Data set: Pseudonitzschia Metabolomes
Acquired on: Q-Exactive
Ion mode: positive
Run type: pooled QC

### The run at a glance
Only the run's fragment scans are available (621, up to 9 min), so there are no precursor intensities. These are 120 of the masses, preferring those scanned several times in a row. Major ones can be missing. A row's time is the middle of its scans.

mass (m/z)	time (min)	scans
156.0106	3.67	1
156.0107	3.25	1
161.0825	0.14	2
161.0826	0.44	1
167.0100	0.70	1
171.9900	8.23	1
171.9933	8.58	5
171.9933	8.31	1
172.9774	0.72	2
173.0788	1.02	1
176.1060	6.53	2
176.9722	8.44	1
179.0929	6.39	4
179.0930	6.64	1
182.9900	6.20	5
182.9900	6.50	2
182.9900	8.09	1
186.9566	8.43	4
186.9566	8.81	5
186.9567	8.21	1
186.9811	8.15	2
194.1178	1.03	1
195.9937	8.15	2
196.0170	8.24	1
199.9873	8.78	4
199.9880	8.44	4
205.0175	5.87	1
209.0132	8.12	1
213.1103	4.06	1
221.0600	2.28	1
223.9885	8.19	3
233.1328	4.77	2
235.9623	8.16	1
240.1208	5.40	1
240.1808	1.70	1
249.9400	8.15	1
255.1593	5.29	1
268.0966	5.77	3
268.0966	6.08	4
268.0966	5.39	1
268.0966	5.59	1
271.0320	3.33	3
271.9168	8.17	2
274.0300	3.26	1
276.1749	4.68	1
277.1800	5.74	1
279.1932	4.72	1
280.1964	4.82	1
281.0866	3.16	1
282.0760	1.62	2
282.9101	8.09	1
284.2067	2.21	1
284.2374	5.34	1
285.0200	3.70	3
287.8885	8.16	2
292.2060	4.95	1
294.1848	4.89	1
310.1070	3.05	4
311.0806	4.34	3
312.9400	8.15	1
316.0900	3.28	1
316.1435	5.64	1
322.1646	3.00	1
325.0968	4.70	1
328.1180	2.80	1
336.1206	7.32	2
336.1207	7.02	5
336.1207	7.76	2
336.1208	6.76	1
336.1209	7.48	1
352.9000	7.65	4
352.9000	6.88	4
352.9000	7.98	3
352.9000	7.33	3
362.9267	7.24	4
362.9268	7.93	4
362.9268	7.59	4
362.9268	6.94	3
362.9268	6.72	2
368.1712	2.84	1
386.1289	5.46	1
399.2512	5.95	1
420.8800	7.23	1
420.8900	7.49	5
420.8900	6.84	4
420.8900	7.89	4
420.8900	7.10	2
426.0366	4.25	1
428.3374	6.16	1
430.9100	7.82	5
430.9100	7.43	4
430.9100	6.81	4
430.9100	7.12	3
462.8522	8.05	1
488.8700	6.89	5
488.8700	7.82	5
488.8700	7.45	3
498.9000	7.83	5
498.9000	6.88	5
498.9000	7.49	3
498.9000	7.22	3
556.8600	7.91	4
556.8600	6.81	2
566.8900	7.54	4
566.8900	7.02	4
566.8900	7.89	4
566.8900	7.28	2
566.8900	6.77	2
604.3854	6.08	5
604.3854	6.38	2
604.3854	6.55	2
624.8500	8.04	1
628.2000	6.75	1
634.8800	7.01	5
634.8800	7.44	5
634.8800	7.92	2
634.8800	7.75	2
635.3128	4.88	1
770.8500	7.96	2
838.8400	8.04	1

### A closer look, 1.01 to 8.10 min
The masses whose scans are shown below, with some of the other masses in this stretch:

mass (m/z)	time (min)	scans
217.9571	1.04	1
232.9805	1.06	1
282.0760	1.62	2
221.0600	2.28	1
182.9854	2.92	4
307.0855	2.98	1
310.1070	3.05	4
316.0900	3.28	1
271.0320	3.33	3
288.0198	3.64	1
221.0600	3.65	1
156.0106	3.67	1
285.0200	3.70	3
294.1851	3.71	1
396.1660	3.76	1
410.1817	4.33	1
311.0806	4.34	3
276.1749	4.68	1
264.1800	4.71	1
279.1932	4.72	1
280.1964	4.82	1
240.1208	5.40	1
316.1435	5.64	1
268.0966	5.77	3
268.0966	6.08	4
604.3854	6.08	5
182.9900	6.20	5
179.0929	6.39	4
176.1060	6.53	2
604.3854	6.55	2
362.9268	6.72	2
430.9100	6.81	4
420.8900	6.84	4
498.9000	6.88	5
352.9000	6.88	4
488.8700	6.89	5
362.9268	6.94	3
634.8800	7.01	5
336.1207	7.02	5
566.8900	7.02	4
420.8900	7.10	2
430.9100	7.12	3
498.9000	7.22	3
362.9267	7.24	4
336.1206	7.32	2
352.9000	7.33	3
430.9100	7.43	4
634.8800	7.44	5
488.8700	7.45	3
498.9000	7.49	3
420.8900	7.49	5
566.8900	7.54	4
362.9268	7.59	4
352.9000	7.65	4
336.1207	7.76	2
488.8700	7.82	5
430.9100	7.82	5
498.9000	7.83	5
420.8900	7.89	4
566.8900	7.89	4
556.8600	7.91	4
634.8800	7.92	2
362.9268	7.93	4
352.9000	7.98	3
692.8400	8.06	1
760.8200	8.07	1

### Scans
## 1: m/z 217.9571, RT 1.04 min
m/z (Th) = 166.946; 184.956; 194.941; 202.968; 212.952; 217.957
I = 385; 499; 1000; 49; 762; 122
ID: Reads as inorganic or metal-containing ion. (p = 0.80)

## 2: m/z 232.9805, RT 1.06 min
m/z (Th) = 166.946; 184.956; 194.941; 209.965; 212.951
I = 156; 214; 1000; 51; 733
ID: Reads as inorganic or metal-containing ion. (p = 0.80)

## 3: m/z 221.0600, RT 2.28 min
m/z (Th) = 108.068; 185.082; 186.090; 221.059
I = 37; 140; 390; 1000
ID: Tentative formulas, best first: C10H10ClN4+ 0.20. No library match.

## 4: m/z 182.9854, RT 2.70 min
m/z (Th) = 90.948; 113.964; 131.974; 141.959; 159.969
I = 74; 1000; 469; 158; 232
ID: Reads as inorganic or metal-containing ion. (p = 0.80)

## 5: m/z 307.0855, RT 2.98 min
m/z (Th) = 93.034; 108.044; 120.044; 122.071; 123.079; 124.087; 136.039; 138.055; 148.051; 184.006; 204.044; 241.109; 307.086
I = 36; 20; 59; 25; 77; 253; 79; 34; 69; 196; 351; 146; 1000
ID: [M+H]+ of C13H14N4O3S, probably Cc1cc(C)nc(NS(=O)(=O)c2ccc(NC=O)cc2)n1. (p = 0.73).
Peaks:
- 93.034: C6H5O+
- 108.044: C6H6NO+
- 120.044: C7H6NO+
- 122.071: C6H8N3+
- 123.079: C6H9N3+•
- 124.087: C6H10N3+
- 136.039: C7H6NO2+
- 138.055: C7H8NO2+
- 148.051: C7H6N3O+
- 184.006: C7H6NO3S+
- 204.044: C6H10N3O3S+
- 241.109: C13H13N4O+ (H2O2S lost)
- 307.086: C13H15N4O3S+ (precursor)
Ranked candidates for C13H14N4O3S [M+H]+:
- Cc1cc(C)nc(NS(=O)(=O)c2ccc(NC=O)cc2)n1 0.73
- not listed 0.27

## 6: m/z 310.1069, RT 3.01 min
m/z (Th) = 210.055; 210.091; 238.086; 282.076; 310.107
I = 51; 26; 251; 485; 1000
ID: Tentative composition C18H16NO4+. (p = 0.58).
Peaks:
- 210.055: C13H8NO2+
- 210.091: C14H12NO+
- 238.086: C15H12NO2+ (C3H4O2 lost)
- 282.076: C16H12NO4+ (C2H4 lost)
- 310.107: C18H16NO4+ (precursor)

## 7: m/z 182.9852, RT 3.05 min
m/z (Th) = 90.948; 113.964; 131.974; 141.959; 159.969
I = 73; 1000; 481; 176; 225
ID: Reads as inorganic or metal-containing ion. (p = 0.80)

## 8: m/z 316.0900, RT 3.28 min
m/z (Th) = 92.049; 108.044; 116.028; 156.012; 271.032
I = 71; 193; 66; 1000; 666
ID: Losses from the precursor: C2H7N to 271.032. Tentative formulas, best first: C17H16FNO2P+ 0.82. Top candidate: [M+H]+ of C17H15FNO2P. Assuming C17H16FNO2P+: fragment formulas: 271.032 C15H9FO2P+, 116.028 CH8FNO2P+. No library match.

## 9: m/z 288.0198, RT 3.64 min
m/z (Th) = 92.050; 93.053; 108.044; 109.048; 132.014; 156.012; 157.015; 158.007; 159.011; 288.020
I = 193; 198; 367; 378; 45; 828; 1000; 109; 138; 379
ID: [M+H]+ of C10H10ClN3O3S, probably Cc1onc(NS(=O)(=O)c2ccc(N)cc2)c1Cl. (p = 0.73).
Peaks:
- 92.050: C6H6N+
- 108.044: C6H6NO+
- 156.012: C6H6NO2S+
- 159.011: C6H7O3S+
- 288.020: C10H11ClN3O3S+ (precursor)
Ranked candidates for C10H10ClN3O3S [M+H]+:
- Cc1onc(NS(=O)(=O)c2ccc(N)cc2)c1Cl 0.73
- not listed 0.27

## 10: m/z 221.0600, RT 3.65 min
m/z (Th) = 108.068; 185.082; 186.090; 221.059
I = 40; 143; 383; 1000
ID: Tentative formulas, best first: C10H10ClN4+ 0.20. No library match.

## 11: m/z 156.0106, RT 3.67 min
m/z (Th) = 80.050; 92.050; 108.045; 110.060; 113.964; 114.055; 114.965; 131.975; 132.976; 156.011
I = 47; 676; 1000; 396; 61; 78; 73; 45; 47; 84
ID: Likely formula C6H5NO2S ([M+H]+, ion C6H6NO2S+). (p = 0.84).
Peaks:
- 80.050: C5H6N+ (CO2S lost)
- 92.050: C6H6N+ (O2S lost)
- 108.045: C6H6NO+ (OS lost)
- 113.964: C3NO2S+ (C3H6 lost)
- 156.011: C6H6NO2S+ (precursor)

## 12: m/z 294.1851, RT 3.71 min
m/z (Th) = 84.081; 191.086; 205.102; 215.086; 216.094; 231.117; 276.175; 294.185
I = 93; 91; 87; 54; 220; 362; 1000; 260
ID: [M+H]+ of C20H23NO, probably E-10-Hydroxyamitriptyline, CN(C)CCC=C1c2ccccc2CC(O)c2ccccc21. (p = 0.74).
Peaks:
- 84.081: C5H10N+
- 191.086: C15H11+
- 205.102: C16H13+ (C4H11NO lost)
- 216.094: C17H12+•
- 231.117: C18H15+
- 276.175: C20H22N+ (H2O lost)
- 294.185: C20H24NO+ (precursor)
Ranked candidates for C20H23NO [M+H]+:
- E-10-Hydroxyamitriptyline, CN(C)CCC=C1c2ccccc2CC(O)c2ccccc21 0.74
- CN(C)CCCC1(O)C=c2ccccc2=Cc2ccccc21 0.04
- CN(C)CCCC1(O)c2ccccc2C=Cc2ccccc21 0.04
- not listed 0.18

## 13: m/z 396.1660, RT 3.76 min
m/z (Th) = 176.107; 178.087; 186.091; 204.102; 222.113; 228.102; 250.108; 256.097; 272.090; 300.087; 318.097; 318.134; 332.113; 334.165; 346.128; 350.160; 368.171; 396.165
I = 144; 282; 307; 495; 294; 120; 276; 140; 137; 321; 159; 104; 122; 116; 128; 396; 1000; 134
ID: Likely formula C19H25NO8 ([M+H]+, ion C19H26NO8+). (p = 0.89).
Peaks:
- 176.107: C11H14NO+
- 178.087: C10H12NO2+
- 186.091: C12H12NO+
- 204.102: C12H14NO2+
- 222.113: C12H16NO3+
- 228.102: C14H14NO2+
- 250.108: C13H16NO4+
- 272.090: C12H16O7+•
- 300.087: C16H14NO5+
- 318.097: C16H16NO6+
- 318.134: C17H20NO5+ (C2H6O3 lost)
- 332.113: C17H18NO6+
- 334.165: C18H24NO5+ (CH2O3 lost)
- 346.128: C18H20NO6+
- 350.160: C18H24NO6+ (CH2O2 lost)
- 368.171: C18H26NO7+ (CO lost)
- 396.165: C19H26NO8+ (precursor)

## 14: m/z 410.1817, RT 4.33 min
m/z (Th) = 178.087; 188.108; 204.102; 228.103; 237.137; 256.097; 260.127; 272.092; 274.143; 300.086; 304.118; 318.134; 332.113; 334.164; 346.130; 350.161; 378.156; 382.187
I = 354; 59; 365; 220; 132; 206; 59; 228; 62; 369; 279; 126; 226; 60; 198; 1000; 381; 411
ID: Likely formula C20H27NO8 ([M+H]+, ion C20H28NO8+). (p = 0.84).
Peaks:
- 178.087: C10H12NO2+
- 188.108: C12H14NO+
- 204.102: C12H14NO2+
- 228.103: C14H14NO2+
- 237.137: C13H19NO3+•
- 260.127: C15H18NO3+
- 274.143: C16H20NO3+
- 300.086: C13H16O8+•
- 304.118: C16H18NO5+
- 318.134: C17H20NO5+ (C3H8O3 lost)
- 332.113: C17H18NO6+
- 334.164: C18H24NO5+ (C2H4O3 lost)
- 346.130: C18H20NO6+
- 350.161: C18H24NO6+ (C2H4O2 lost)
- 378.156: C19H24NO7+ (CH4O lost)
- 382.187: C19H28NO7+ (CO lost)

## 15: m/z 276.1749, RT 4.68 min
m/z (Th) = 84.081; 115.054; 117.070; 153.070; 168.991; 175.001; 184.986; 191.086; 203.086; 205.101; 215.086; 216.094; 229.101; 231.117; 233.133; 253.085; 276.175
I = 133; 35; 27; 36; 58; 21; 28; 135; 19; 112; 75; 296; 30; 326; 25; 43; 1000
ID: [M+H]+ of C20H21N; a weak lead is cyclobenzaprine, CN(C)CCC=C1c2ccccc2C=Cc2ccccc21 or something close to it. (p = 0.54). Class: Dibenzocycloheptenes.
Peaks:
- 84.081: C5H10N+
- 115.054: C9H7+
- 117.070: C9H9+
- 153.070: C12H9+
- 191.086: C15H11+ (C5H11N lost)
- 203.086: C16H11+ (C4H11N lost)
- 205.101: C16H13+ (C4H9N lost)
- 216.094: C17H12+•
- 231.117: C18H15+ (C2H7N lost)
- 233.133: C18H17+ (C2H5N lost)
- 276.175: C20H22N+ (precursor)
Ranked candidates for C20H21N [M+H]+:
- cyclobenzaprine, CN(C)CCC=C1c2ccccc2C=Cc2ccccc21 0.42
- CN(C)CCC=C1C=c2ccccc2=Cc2ccccc21 0.05
- not listed 0.53

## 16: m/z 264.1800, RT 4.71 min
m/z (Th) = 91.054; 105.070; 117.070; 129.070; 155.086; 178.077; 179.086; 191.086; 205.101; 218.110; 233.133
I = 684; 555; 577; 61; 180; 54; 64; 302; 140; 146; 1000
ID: Formula: undetermined. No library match.

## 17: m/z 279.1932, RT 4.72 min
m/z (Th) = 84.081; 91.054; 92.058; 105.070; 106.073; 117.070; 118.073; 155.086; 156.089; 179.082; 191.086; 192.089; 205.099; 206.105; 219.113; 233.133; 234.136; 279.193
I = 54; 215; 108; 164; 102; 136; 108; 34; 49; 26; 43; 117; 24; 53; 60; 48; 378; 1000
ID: Losses from the precursor: C2H7N to 234.136. Formula: undetermined. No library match.

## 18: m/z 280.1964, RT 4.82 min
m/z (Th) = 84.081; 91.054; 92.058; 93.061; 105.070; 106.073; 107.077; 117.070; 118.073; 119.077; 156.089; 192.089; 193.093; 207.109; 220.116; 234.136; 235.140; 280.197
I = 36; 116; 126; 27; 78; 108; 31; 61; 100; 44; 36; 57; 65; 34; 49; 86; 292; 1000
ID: Tentative composition C20H24N+. What was isolated is the M+2 isotope of that ion.

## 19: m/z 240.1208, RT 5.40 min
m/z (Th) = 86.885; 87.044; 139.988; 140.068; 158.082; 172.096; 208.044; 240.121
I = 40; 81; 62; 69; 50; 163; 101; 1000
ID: Tentative composition C10H19NNaO4+. (p = 0.66). Class: Carboxylic acids and derivatives.
Peaks:
- 87.044: C4H7O2+
- 140.068: C5H11NNaO2+
- 158.082: C7H12NO3+ (C3H7NaO lost)
- 172.096: C8H14NO3+ (C2H5NaO lost)
- 240.121: C10H19NNaO4+ (precursor)
Ranked candidates for C10H19NO4 [M+Na]+:
- 2-[(1-carboxy-2-methylpropyl)amino]-3-methylbutanoic acid, CC(C)C(NC(C(=O)O)C(C)C)C(=O)O 0.11
- not listed 0.89

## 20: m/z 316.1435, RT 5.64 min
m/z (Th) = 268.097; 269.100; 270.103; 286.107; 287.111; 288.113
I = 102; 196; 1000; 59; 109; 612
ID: Losses from the precursor: C2H4 to 288.113, C2H6O to 270.103. Tentative formulas, best first: C17H19FN3O2+ 0.13; C20H18N3O+ 0.13. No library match.

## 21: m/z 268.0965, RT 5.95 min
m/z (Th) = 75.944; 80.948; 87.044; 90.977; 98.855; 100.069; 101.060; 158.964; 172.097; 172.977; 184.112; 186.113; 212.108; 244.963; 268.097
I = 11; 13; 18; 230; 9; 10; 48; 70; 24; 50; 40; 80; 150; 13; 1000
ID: Tentative composition C16H14NO3+.

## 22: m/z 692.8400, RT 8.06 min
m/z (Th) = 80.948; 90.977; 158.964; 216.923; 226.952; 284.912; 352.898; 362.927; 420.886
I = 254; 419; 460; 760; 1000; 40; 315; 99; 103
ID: Reads as inorganic or metal-containing ion. (p = 0.80)

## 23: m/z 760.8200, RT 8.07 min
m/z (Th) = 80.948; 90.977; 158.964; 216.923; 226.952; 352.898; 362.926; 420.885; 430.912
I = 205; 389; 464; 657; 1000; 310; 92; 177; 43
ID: Likely salt cluster ion: C10H10O20ClNa12+. (p = 0.74)

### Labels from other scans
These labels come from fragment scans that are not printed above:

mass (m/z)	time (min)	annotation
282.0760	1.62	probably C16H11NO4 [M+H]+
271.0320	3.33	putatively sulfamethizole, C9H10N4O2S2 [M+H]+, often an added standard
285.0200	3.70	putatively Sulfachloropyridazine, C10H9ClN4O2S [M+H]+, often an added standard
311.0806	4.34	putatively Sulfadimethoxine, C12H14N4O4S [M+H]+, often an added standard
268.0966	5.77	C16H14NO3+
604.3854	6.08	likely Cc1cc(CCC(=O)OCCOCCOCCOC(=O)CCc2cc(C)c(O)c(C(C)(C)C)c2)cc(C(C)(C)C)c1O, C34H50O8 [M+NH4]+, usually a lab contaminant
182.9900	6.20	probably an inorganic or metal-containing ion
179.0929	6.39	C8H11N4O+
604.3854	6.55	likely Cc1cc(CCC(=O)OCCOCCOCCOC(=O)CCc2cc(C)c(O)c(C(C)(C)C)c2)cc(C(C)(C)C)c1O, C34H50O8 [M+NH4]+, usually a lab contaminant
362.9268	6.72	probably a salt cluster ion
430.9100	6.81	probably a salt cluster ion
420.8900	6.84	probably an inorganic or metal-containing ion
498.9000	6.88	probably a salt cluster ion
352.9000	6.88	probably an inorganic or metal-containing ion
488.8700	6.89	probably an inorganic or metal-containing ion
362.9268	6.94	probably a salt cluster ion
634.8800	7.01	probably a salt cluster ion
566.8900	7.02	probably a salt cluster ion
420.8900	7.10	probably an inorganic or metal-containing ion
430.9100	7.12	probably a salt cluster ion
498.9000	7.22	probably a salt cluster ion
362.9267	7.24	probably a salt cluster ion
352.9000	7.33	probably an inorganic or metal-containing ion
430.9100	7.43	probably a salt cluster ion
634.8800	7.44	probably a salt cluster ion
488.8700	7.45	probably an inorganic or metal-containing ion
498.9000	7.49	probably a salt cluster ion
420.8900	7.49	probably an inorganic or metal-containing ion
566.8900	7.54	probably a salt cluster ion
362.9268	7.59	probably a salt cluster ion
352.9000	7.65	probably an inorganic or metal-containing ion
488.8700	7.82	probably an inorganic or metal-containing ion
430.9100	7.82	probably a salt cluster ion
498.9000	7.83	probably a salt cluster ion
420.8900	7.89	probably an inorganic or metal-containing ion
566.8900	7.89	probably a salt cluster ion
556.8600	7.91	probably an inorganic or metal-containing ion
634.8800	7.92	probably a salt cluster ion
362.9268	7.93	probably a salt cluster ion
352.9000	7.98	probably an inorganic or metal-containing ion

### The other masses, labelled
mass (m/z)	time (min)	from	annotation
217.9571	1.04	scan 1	probably an inorganic or metal-containing ion
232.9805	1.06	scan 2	probably an inorganic or metal-containing ion
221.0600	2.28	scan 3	not assigned
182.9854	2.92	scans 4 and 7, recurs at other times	probably an inorganic or metal-containing ion (perhaps background, or a peak's tail)
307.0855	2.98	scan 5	likely Cc1cc(C)nc(NS(=O)(=O)c2ccc(NC=O)cc2)n1, C13H14N4O3S [M+H]+
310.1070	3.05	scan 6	tentatively C18H16NO4+
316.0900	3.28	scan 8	not assigned
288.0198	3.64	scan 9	likely Cc1onc(NS(=O)(=O)c2ccc(N)cc2)c1Cl, C10H10ClN3O3S [M+H]+, often an added standard
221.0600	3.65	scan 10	not assigned
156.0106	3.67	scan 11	probably C6H5NO2S [M+H]+
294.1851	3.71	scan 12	likely E-10-Hydroxyamitriptyline, C20H23NO [M+H]+
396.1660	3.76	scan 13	probably C19H25NO8 [M+H]+
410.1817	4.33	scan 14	probably C20H27NO8 [M+H]+
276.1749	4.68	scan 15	tentatively cyclobenzaprine or an isomer, C20H21N [M+H]+
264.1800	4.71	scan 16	not assigned
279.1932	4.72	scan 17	not assigned
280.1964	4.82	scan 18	perhaps an isotope peak of C20H24N+
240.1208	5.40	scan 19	tentatively C10H19NNaO4+
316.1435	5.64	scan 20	not assigned
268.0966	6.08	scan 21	tentatively C16H14NO3+
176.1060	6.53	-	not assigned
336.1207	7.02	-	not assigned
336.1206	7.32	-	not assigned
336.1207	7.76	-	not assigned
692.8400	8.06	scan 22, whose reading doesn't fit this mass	not assigned
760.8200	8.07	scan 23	probably a salt cluster ion